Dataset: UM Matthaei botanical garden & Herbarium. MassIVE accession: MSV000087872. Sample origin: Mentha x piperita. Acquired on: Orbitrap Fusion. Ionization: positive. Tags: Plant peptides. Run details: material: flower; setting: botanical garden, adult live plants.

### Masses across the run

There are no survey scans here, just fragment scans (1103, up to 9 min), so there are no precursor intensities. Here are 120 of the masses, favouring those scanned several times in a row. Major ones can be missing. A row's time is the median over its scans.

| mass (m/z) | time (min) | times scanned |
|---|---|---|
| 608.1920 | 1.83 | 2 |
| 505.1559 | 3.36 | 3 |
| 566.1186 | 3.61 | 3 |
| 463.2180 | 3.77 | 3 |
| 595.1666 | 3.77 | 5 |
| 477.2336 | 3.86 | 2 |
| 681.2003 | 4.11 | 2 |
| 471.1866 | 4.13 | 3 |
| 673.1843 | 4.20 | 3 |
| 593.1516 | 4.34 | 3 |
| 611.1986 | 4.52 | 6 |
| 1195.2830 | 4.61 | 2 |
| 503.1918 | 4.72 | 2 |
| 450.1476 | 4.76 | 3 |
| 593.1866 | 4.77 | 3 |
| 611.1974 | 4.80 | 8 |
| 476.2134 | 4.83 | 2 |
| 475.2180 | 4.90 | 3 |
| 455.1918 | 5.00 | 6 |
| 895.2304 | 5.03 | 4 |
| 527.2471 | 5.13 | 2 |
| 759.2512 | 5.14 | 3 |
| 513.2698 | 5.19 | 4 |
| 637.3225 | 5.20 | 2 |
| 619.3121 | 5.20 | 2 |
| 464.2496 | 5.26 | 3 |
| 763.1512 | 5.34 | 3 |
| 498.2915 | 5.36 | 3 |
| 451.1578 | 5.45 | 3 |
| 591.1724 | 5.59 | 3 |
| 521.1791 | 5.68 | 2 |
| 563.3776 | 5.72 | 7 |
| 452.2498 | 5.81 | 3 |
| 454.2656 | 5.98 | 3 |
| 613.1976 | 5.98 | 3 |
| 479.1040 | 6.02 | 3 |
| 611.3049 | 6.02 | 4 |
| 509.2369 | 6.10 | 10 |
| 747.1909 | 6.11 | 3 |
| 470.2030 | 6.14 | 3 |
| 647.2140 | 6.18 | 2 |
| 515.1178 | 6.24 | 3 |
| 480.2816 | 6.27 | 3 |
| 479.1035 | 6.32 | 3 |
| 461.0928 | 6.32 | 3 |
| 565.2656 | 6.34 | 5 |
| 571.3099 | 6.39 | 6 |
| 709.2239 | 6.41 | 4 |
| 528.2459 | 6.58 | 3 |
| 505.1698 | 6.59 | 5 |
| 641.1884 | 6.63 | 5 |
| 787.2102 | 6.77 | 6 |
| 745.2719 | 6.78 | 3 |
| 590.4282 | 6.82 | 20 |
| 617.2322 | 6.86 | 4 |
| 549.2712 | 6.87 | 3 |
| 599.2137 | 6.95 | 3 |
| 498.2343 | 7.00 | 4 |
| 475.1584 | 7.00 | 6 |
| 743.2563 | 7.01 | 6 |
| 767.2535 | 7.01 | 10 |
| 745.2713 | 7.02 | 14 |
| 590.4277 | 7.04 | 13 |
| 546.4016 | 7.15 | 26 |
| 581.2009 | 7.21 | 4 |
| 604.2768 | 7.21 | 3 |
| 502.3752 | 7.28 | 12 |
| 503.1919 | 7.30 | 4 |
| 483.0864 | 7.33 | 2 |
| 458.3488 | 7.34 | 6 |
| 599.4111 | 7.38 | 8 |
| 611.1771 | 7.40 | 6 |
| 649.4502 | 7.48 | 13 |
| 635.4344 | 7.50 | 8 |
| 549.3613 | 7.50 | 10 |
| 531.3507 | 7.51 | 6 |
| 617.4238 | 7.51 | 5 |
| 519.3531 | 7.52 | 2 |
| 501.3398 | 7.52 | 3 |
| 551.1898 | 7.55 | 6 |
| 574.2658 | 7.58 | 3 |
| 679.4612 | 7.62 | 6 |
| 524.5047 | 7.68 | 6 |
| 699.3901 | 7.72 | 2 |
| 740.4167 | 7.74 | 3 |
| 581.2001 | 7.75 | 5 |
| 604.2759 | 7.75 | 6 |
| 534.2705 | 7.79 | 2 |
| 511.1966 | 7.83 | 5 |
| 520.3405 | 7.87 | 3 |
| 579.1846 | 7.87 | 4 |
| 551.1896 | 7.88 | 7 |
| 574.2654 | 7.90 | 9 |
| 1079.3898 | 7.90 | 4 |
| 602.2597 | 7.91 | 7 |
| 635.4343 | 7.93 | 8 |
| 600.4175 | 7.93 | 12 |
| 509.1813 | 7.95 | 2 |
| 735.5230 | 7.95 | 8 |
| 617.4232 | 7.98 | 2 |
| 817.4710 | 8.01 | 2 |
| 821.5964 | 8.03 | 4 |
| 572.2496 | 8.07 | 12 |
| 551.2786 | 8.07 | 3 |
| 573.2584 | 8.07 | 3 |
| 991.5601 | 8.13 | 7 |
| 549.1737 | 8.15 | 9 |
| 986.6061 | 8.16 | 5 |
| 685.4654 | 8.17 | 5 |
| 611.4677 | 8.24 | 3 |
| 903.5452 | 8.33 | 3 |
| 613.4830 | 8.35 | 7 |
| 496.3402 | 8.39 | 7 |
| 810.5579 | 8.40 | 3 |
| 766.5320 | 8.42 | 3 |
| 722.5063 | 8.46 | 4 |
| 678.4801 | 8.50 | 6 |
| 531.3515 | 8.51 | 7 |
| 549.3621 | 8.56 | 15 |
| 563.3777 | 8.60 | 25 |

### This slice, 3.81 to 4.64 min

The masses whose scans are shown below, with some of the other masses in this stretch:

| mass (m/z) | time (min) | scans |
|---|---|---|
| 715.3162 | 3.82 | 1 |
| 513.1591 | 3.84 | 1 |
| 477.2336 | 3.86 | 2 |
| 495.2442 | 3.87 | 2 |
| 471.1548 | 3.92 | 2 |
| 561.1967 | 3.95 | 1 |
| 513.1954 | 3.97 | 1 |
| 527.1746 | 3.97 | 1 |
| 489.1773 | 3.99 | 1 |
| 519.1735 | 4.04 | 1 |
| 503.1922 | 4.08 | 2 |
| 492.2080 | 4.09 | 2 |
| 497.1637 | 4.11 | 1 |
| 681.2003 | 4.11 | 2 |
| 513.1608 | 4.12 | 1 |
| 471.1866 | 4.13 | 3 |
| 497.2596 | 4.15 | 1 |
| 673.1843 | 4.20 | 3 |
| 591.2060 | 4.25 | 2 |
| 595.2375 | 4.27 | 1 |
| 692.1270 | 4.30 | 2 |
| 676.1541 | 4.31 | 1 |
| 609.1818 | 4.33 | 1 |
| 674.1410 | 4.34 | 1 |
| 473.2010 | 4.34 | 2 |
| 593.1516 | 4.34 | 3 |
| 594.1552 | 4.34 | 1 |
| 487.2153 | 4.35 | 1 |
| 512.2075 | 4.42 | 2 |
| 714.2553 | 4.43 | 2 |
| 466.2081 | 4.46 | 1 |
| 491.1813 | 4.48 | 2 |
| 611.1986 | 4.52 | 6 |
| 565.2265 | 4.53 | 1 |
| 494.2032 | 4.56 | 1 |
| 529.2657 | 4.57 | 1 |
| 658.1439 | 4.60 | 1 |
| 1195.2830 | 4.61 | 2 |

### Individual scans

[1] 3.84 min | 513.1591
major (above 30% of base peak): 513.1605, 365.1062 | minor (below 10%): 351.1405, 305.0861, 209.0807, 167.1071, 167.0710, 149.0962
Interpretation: Ion formula C23H29O13+; adduct and structure open. A better scan would help confirm this.

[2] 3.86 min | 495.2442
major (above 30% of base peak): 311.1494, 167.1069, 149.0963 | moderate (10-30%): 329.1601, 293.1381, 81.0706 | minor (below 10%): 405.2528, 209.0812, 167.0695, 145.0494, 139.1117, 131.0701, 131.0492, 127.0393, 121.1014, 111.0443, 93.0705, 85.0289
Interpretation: Ion C22H39O12+, likely [M+H]+ of C22H38O12; structure open. Confidence 0.71.
Annotated peaks:
m/z 81.0706 C6H9+
m/z 121.1014 C9H13+
m/z 131.0701 C6H11O3+
m/z 149.0963 C10H13O+
m/z 167.1069 C10H15O2+
m/z 329.1601 C16H25O7+ (loss of C6H14O5)

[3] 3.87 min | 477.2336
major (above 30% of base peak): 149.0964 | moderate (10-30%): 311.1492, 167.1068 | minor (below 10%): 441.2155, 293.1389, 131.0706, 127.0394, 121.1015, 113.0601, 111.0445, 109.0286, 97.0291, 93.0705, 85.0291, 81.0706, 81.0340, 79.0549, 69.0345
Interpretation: Appears at about the same time as scan 2, and together they fit one molecule, C22H38O12, as [M+H]+ there and [M+H-H2O]+ here. That would make the ion C22H37O11+.
Annotated peaks:
m/z 93.0705 C7H9+
m/z 121.1015 C9H13+
m/z 149.0964 C10H13O+
m/z 167.1068 C10H15O2+
m/z 311.1492 C16H23O6+ (loss of C6H14O5)

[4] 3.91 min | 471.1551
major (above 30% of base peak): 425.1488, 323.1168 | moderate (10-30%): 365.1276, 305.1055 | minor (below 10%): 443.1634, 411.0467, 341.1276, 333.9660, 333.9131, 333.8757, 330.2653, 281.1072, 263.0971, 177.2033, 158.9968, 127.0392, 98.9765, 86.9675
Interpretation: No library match. Ranked ion formulas (unconfirmed): C27H23N2O6+, score 0.85. Top candidate: [M+H]+ of C27H22N2O6. If C27H23N2O6+: assigned product ions: 425.1488 C26H21N2O4+, 365.1276 C24H17N2O2+, 341.1276 C22H17N2O2+, 127.0392 C6H7O3+.

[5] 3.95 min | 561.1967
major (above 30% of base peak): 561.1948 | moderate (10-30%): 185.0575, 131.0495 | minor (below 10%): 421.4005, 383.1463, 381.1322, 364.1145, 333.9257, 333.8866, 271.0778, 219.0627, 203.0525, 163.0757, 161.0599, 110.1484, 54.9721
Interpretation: Tentatively COc1cc(C(O)C(CO)Oc2ccc(C=CCOC3OC(CO)C(O)C(O)C3O)cc2OC)ccc1O or a related isomer (C26H34O12, [M+Na]+). Confidence 0.51.
Annotated peaks:
m/z 131.0495 C9H7O+
m/z 161.0599 C10H9O2+
m/z 163.0757 C10H11O2+
m/z 185.0575 C10H10NaO2+
m/z 203.0525 C6H12NaO6+
m/z 219.0627 C10H12NaO4+
m/z 381.1322 C20H22NaO6+ (loss of C6H12O6)
m/z 383.1463 C20H24NaO6+ (loss of C6H10O6)
m/z 561.1948 C26H34NaO12+ (precursor)
Ranked candidates for C26H34O12 [M+Na]+:
COc1cc(C(O)C(CO)Oc2ccc(C=CCOC3OC(CO)C(O)C(O)C3O)cc2OC)ccc1O (0.14)
COc1cc(C(OC2OC(CO)C(O)C(O)C2O)C(CO)Oc2ccc(C=CCO)cc2OC)ccc1O (0.05)
something else (0.81)

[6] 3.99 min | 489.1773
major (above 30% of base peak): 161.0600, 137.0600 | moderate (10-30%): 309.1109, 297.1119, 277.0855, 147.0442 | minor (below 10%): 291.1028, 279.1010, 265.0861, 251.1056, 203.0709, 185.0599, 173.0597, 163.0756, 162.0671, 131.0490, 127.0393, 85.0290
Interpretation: Ion formula C25H29O10+; adduct and structure open. Confidence 1.00.
Annotated peaks:
m/z 85.0290 C4H5O2+
m/z 131.0490 C9H7O+
m/z 137.0600 C8H9O2+
m/z 147.0442 C9H7O2+
m/z 161.0600 C10H9O2+
m/z 163.0756 C10H11O2+
m/z 173.0597 C11H9O2+
m/z 185.0599 C12H9O2+
m/z 277.0855 C18H13O3+
m/z 279.1010 C18H15O3+
m/z 291.1028 C19H15O3+ (loss of C6H14O7)
m/z 297.1119 C18H17O4+ (loss of C7H12O6)

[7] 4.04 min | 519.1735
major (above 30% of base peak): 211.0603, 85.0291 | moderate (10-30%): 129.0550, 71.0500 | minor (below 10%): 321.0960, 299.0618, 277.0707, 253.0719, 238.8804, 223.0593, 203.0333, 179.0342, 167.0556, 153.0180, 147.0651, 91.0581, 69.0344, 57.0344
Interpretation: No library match. Ranked ion formulas (unconfirmed): C19H35O14S+, score 0.09. Low-mass fragments fit 129.0550 C6H9O3+, 85.0291 C4H5O2+, 71.0500 C4H7O+.

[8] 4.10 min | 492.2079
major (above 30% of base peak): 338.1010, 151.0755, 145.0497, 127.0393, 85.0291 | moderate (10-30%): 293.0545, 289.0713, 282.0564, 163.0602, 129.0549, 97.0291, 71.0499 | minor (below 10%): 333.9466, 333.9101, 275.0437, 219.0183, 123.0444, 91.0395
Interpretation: Likely C=CCc1ccc(OC2OC(COC3OC(CO)C(O)C(O)C3O)C(O)C(O)C2O)c(O)c1 or a close isomer (C21H30O12, [M+NH4]+). Confidence 0.79.
Annotated peaks:
m/z 71.0499 C4H7O+
m/z 85.0291 C4H5O2+
m/z 91.0395 C3H7O3+
m/z 97.0291 C5H5O2+
m/z 123.0444 C7H7O2+
m/z 127.0393 C6H7O3+
m/z 129.0549 C6H9O3+
m/z 145.0497 C6H9O4+
m/z 151.0755 C9H11O2+
m/z 163.0602 C6H11O5+

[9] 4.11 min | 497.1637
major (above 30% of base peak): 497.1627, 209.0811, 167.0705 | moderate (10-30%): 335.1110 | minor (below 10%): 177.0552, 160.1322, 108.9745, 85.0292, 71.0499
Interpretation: Comes out with scan 8, and the two masses fit one molecule, C21H30O12, as [M+NH4]+ there and [M+Na]+ here. The ion is then C21H30NaO12+.
Annotated peaks:
m/z 71.0499 C4H7O+
m/z 85.0292 C4H5O2+
m/z 167.0705 C9H11O3+
m/z 209.0811 C11H13O4+
m/z 335.1110 C15H20NaO7+ (loss of C6H10O5)
m/z 497.1627 C21H30NaO12+ (precursor)

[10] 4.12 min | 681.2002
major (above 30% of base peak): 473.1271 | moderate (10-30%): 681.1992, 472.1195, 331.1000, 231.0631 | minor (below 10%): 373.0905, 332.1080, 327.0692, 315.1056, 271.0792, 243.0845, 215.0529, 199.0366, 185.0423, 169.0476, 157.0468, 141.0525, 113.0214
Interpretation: Ion C29H38NaO17+, likely [M+Na]+ of C29H38O17; structure open. Confidence 0.97.
Annotated peaks:
m/z 169.0476 C6H10NaO4+
m/z 185.0423 C6H10NaO5+
m/z 231.0631 C11H12NaO4+
m/z 331.1000 C12H20NaO9+
m/z 472.1195 C18H25NaO13+•
m/z 473.1271 C18H26NaO13+
m/z 681.1992 C29H38NaO17+ (precursor)

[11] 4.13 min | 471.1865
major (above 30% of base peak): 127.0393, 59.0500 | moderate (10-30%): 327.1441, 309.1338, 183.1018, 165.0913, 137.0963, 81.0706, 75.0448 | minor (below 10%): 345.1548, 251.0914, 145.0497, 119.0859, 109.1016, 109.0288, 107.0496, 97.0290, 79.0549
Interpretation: Ion formula C22H31O11+; adduct and structure open. Confidence 0.94.
Annotated peaks:
m/z 59.0500 C3H7O+
m/z 75.0448 C3H7O2+
m/z 79.0549 C6H7+
m/z 81.0706 C6H9+
m/z 107.0496 C7H7O+
m/z 109.1016 C8H13+
m/z 127.0393 C6H7O3+
m/z 137.0963 C9H13O+
m/z 165.0913 C10H13O2+
m/z 183.1018 C10H15O3+
m/z 309.1338 C16H21O6+ (loss of C6H10O5)
m/z 327.1441 C16H23O7+ (loss of C6H8O4)
m/z 345.1548 C16H25O8+ (loss of C6H6O3)

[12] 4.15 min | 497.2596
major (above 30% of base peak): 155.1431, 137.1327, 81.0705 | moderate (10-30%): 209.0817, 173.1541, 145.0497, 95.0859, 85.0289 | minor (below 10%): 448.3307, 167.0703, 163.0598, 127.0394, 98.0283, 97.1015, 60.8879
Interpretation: Ion formula C22H41O12+; adduct and structure open. Confidence 1.00.
Annotated peaks:
m/z 81.0705 C6H9+
m/z 85.0289 C4H5O2+
m/z 95.0859 C7H11+
m/z 97.1015 C7H13+
m/z 127.0394 C6H7O3+
m/z 137.1327 C10H17+
m/z 145.0497 C6H9O4+
m/z 155.1431 C10H19O+
m/z 163.0598 C6H11O5+
m/z 167.0703 C9H11O3+
m/z 173.1541 C10H21O2+
m/z 209.0817 C11H13O4+

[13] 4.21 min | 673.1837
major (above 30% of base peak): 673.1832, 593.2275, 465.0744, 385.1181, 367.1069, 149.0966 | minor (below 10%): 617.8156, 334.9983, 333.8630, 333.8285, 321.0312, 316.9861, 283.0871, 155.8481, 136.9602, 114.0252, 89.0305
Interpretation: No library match. Formula: undetermined. Losses from the precursor: SO3 to 593.2275. Low-mass fragments fit 149.0966 C10H13O+.

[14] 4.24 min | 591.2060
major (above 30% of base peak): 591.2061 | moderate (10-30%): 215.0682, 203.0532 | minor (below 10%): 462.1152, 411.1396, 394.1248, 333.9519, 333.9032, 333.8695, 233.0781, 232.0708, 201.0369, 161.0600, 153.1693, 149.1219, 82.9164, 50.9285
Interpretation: Ion C27H36NaO13+, likely [M+Na]+ of C27H36O13; structure open. Confidence 0.92.
Annotated peaks:
m/z 161.0600 C10H9O2+
m/z 201.0369 C6H10NaO6+
m/z 203.0532 C6H12NaO6+
m/z 215.0682 C11H12NaO3+
m/z 232.0708 C11H13NaO4+•
m/z 233.0781 C11H14NaO4+
m/z 462.1152 C20H23NaO11+•
m/z 591.2061 C27H36NaO13+ (precursor)
Ranked candidates for C27H36O13 [M+Na]+:
COc1cc(C(O)C(CO)Oc2c(OC)cc(C=CCOC3OC(CO)C(O)C(O)C3O)cc2OC)ccc1O (0.17)
something else (0.83)

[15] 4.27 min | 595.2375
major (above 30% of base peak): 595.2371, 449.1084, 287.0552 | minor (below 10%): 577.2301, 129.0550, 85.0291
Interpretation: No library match. Ranked ion formulas (unconfirmed): C29H39O13+, score 0.90. If C29H39O13+: fragments: 449.1084 C21H21O11+, 287.0552 C15H11O6+.

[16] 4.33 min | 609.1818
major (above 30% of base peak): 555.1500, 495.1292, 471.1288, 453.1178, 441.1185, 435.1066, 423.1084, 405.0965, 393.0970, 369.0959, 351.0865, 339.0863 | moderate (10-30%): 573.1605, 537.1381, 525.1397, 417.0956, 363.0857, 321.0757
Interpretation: Tentatively COc1ccc(-c2cc(=O)c3c(O)c(C4OC(CO)C(O)C(O)C4O)c(O)c(C4OC(CO)C(O)C(O)C4O)c3o2)cc1 or a related isomer (C28H32O15, [M+H]+). Confidence 0.52.
Annotated peaks:
m/z 321.0757 C19H13O5+
m/z 339.0863 C19H15O6+
m/z 351.0865 C20H15O6+
m/z 369.0959 C20H17O7+
m/z 441.1185 C23H21O9+ (loss of C5H12O6)
m/z 471.1288 C24H23O10+ (loss of C4H10O5)
m/z 495.1292 C26H23O10+
m/z 525.1397 C27H25O11+
m/z 537.1381 C28H25O11+
m/z 555.1500 C28H27O12+ (loss of 3 H2O)
m/z 573.1605 C28H29O13+ (loss of 2 H2O)
Ranked candidates for C28H32O15 [M+H]+:
COc1ccc(-c2cc(=O)c3c(O)c(C4OC(CO)C(O)C(O)C4O)c(O)c(C4OC(CO)C(O)C(O)C4O)c3o2)cc1 (0.19)
3,6-Diglucopyranosyl-5,7-dihydroxy-4'-methoxyflavone, COc1ccc(-c2oc3cc(O)c(C4OC(CO)C(O)C(O)C4O)c(O)c3c(=O)c2C2OC(CO)C(O)C(O)C2O)cc1 (0.10)
something else (0.71)

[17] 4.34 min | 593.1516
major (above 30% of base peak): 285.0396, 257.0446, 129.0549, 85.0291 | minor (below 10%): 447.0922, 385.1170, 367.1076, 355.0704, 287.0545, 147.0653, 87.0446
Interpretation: Ion C27H29O15+, likely [M+H]+ of C27H28O15; structure open. Confidence 0.94.
Annotated peaks:
m/z 85.0291 C4H5O2+
m/z 129.0549 C6H9O3+
m/z 147.0653 C6H11O4+
m/z 257.0446 C14H9O5+
m/z 285.0396 C15H9O6+
m/z 447.0922 C21H19O11+ (loss of C6H10O4)
Ranked candidates for C27H28O15 [M+H]+:
CC1OC(OCC2OC(Oc3ccc4c(c3)oc3c5ccc(O)c(O)c5oc(=O)c43)C(O)C(O)C2O)C(O)C(O)C1O (in silico) (0.09)
CC1OC(OC2C(Oc3ccc4c(c3)oc3c5ccc(O)c(O)c5oc(=O)c43)OC(CO)C(O)C2O)C(O)C(O)C1O (in silico) (0.03)
something else (0.88)

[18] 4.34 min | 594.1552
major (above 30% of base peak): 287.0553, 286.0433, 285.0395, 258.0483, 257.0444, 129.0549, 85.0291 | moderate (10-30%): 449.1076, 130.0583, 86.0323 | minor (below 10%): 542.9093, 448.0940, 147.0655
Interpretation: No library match. Formula: undetermined. Low-mass fragments fit 129.0549 C6H9O3+, 85.0291 C4H5O2+.

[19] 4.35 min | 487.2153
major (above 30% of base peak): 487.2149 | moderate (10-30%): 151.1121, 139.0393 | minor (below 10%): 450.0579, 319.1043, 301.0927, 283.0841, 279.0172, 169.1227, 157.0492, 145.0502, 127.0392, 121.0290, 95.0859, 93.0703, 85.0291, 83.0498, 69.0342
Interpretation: Best ion formula, uncertain: C21H36NaO11+. A better scan would help confirm this. Confidence 0.71.
Annotated peaks:
m/z 69.0342 C4H5O+
m/z 83.0498 C5H7O+
m/z 85.0291 C4H5O2+
m/z 93.0703 C7H9+
m/z 95.0859 C7H11+
m/z 121.0290 C7H5O2+
m/z 127.0392 C6H7O3+
m/z 139.0393 C7H7O3+
m/z 145.0502 C6H9O4+
m/z 151.1121 C10H15O+
m/z 157.0492 C7H9O4+
m/z 169.1227 C10H17O2+
m/z 301.0927 C13H17O8+
m/z 319.1043 C13H19O9+ (loss of C8H17NaO2)
m/z 487.2149 C21H36NaO11+ (precursor)
Ranked candidates for C21H36O11 [M+Na]+:
C=CC(C)(CCC=C(C)CO)OC1OC(COC2OCC(O)C(O)C2O)C(O)C(O)C1O (0.18)
C=CC(C)(CCC=C(C)CO)OC1OC(COC2OCC(O)(CO)C2O)C(O)C(O)C1O (0.07)
something else (0.75)

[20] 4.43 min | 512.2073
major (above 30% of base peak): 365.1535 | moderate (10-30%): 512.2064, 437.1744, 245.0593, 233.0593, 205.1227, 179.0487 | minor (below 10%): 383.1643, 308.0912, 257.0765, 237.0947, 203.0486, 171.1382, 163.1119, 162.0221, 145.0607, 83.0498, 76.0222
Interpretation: Ion C23H34N3O8S+, likely [M+H]+ of C23H33N3O8S; structure open. Confidence 0.77.
Annotated peaks:
m/z 145.0607 C5H9N2O3+
m/z 162.0221 C5H8NO3S+
m/z 163.1119 C11H15O+
m/z 171.1382 C10H19O2+
m/z 205.1227 C13H17O2+
m/z 237.0947 C13H17O2S+
m/z 308.0912 C10H18N3O6S+
m/z 365.1535 C18H25N2O4S+ (loss of C5H9NO4)
m/z 383.1643 C18H27N2O5S+ (loss of C5H7NO3)
m/z 437.1744 C21H29N2O6S+ (loss of C2H5NO2)
m/z 512.2064 C23H34N3O8S+ (precursor)
Ranked candidates for C23H33N3O8S [M+H]+:
CCCC(SCC(NC(=O)CCC(N)C(=O)O)C(=O)NCC(=O)O)C1(C)OC(=O)C2=C1CCC=C2 (0.15)
CC(C)(C)c1ccc(C(CC(=O)O)SCC(NC(=O)CCC(N)C(=O)O)C(=O)NCC(=O)O)cc1 (in silico) (0.05)
something else (0.80)

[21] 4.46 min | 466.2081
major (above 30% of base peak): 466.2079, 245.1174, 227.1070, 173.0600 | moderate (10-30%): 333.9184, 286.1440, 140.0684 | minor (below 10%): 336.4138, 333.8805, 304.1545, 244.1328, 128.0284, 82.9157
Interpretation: Best ion formula, uncertain: C23H32NO9+. A better scan would help confirm this. Confidence 0.60.
Annotated peaks:
m/z 173.0600 C11H9O2+
m/z 227.1070 C15H15O2+
m/z 244.1328 C15H18NO2+
m/z 245.1174 C15H17O3+
m/z 286.1440 C17H20NO3+ (loss of C6H12O6)
m/z 304.1545 C17H22NO4+ (loss of C6H10O5)
m/z 466.2079 C23H32NO9+ (precursor)

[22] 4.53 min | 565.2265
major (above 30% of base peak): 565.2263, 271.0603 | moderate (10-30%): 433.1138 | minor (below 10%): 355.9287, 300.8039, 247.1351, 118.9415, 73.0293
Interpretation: Best ion formula, uncertain: C26H38NaO12+. A better scan would help confirm this. Confidence 0.68.
Annotated peaks:
m/z 271.0603 C15H11O5+
m/z 433.1138 C19H22NaO10+ (loss of C7H16O2)
m/z 565.2263 C26H38NaO12+ (precursor)

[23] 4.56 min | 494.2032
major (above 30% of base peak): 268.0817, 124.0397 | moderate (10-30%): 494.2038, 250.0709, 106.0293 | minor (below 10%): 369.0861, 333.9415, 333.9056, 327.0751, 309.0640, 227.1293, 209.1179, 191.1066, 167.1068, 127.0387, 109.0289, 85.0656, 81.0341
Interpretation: Ion C24H32NO10+, likely [M+H]+ of C24H31NO10; structure open. Confidence 0.87.
Annotated peaks:
m/z 85.0656 C5H9O+
m/z 106.0293 C6H4NO+
m/z 109.0289 C6H5O2+
m/z 124.0397 C6H6NO2+
m/z 191.1066 C12H15O2+
m/z 209.1179 C12H17O3+
m/z 227.1293 C12H19O4+
m/z 250.0709 C12H12NO5+
m/z 268.0817 C12H14NO6+
m/z 494.2038 C24H32NO10+ (precursor)
Ranked candidates for C24H31NO10 [M+H]+:
O=C(O)CC1CCC(=O)C1CC=CCCOC1OC(COC(=O)c2cccnc2)C(O)C(O)C1O (in silico) (0.19)
something else (0.81)

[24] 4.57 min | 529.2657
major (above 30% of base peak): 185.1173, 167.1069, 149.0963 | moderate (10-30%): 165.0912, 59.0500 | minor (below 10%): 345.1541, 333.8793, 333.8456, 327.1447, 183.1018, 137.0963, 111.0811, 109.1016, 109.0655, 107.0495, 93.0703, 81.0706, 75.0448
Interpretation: Best ion formula, uncertain: C26H41O11+. Confidence 0.59.
Annotated peaks:
m/z 59.0500 C3H7O+
m/z 75.0448 C3H7O2+
m/z 81.0706 C6H9+
m/z 111.0811 C7H11O+
m/z 137.0963 C9H13O+
m/z 149.0963 C10H13O+
m/z 165.0912 C10H13O2+
m/z 167.1069 C10H15O2+
m/z 183.1018 C10H15O3+
m/z 185.1173 C10H17O3+
m/z 327.1447 C16H23O7+
m/z 345.1541 C16H25O8+ (loss of C10H16O3)

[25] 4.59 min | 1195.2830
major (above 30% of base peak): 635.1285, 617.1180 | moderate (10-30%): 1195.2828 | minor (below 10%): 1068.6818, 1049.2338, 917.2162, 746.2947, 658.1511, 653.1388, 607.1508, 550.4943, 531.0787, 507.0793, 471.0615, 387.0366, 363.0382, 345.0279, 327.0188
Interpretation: Best ion formula, uncertain: C57H56NaO27+. Another ion of the same compound would help confirm this. Some main peaks are unassigned, so the spectrum may be mixed.

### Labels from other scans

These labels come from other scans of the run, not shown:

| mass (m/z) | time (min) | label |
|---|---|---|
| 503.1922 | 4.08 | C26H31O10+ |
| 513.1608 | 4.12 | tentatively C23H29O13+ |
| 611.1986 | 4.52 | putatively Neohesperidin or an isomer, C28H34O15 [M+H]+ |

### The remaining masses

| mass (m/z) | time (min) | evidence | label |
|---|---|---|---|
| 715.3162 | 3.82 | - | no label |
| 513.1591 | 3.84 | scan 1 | probably C23H29O13+ |
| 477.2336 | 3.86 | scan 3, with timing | probably [M+H-H2O]+ of the molecule that gives 495.2442 (C22H38O12) |
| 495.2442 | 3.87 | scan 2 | probably C22H38O12 [M+H]+ |
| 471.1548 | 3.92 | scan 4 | no label |
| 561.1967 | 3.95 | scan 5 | tentatively COc1cc(C(O)C(CO)Oc2ccc(C=CCOC3OC(CO)C(O)C(O)C3O)cc2OC)ccc1O or an isomer, C26H34O12 [M+Na]+ |
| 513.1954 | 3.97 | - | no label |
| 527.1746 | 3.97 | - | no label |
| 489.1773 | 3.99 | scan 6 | C25H29O10+ |
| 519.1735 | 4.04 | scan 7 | no label |
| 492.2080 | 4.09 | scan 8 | likely C=CCc1ccc(OC2OC(COC3OC(CO)C(O)C(O)C3O)C(O)C(O)C2O)c(O)c1 or an isomer, C21H30O12 [M+NH4]+ |
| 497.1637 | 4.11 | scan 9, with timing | probably [M+Na]+ of the molecule that gives 492.2080 (C21H30O12) |
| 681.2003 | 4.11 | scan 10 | probably C29H38O17 [M+Na]+ |
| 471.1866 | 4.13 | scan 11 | C22H31O11+ |
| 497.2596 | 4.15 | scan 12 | C22H41O12+ |
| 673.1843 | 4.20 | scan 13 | no label |
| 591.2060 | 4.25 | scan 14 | probably C27H36O13 [M+Na]+ |
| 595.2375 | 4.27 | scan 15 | no label |
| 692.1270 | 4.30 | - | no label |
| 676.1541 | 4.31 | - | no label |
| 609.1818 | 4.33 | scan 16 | tentatively COc1ccc(-c2cc(=O)c3c(O)c(C4OC(CO)C(O)C(O)C4O)c(O)c(C4OC(CO)C(O)C(O)C4O)c3o2)cc1 or an isomer, C28H32O15 [M+H]+ |
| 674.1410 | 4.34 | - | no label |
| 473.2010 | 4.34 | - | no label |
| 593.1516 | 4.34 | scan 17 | probably C27H28O15 [M+H]+ |
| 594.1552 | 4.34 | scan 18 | no label |
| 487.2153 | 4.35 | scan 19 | tentatively C21H36NaO11+ |
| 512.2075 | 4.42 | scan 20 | probably C23H33N3O8S [M+H]+ |
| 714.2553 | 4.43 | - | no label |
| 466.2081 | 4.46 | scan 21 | tentatively C23H32NO9+ |
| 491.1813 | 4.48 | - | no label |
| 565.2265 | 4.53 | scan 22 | tentatively C26H38NaO12+ |
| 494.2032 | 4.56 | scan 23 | probably C24H31NO10 [M+H]+ |
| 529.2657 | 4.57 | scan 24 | tentatively C26H41O11+ |
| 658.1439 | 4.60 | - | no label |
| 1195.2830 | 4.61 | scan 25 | tentatively C57H56NaO27+ (the spectrum may be mixed) |

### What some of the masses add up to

- At 3.87 min, 2 masses probably come from one molecule, C22H38O12: 495.2442 [M+H]+ and 477.2336 [M+H-H2O]+.
- At 4.09 min, 2 masses probably come from one molecule, likely C=CCc1ccc(OC2OC(COC3OC(CO)C(O)C(O)C3O)C(O)C(O)C2O)c(O)c1 or an isomer (C21H30O12): 492.2080 [M+NH4]+ and 497.1637 [M+Na]+.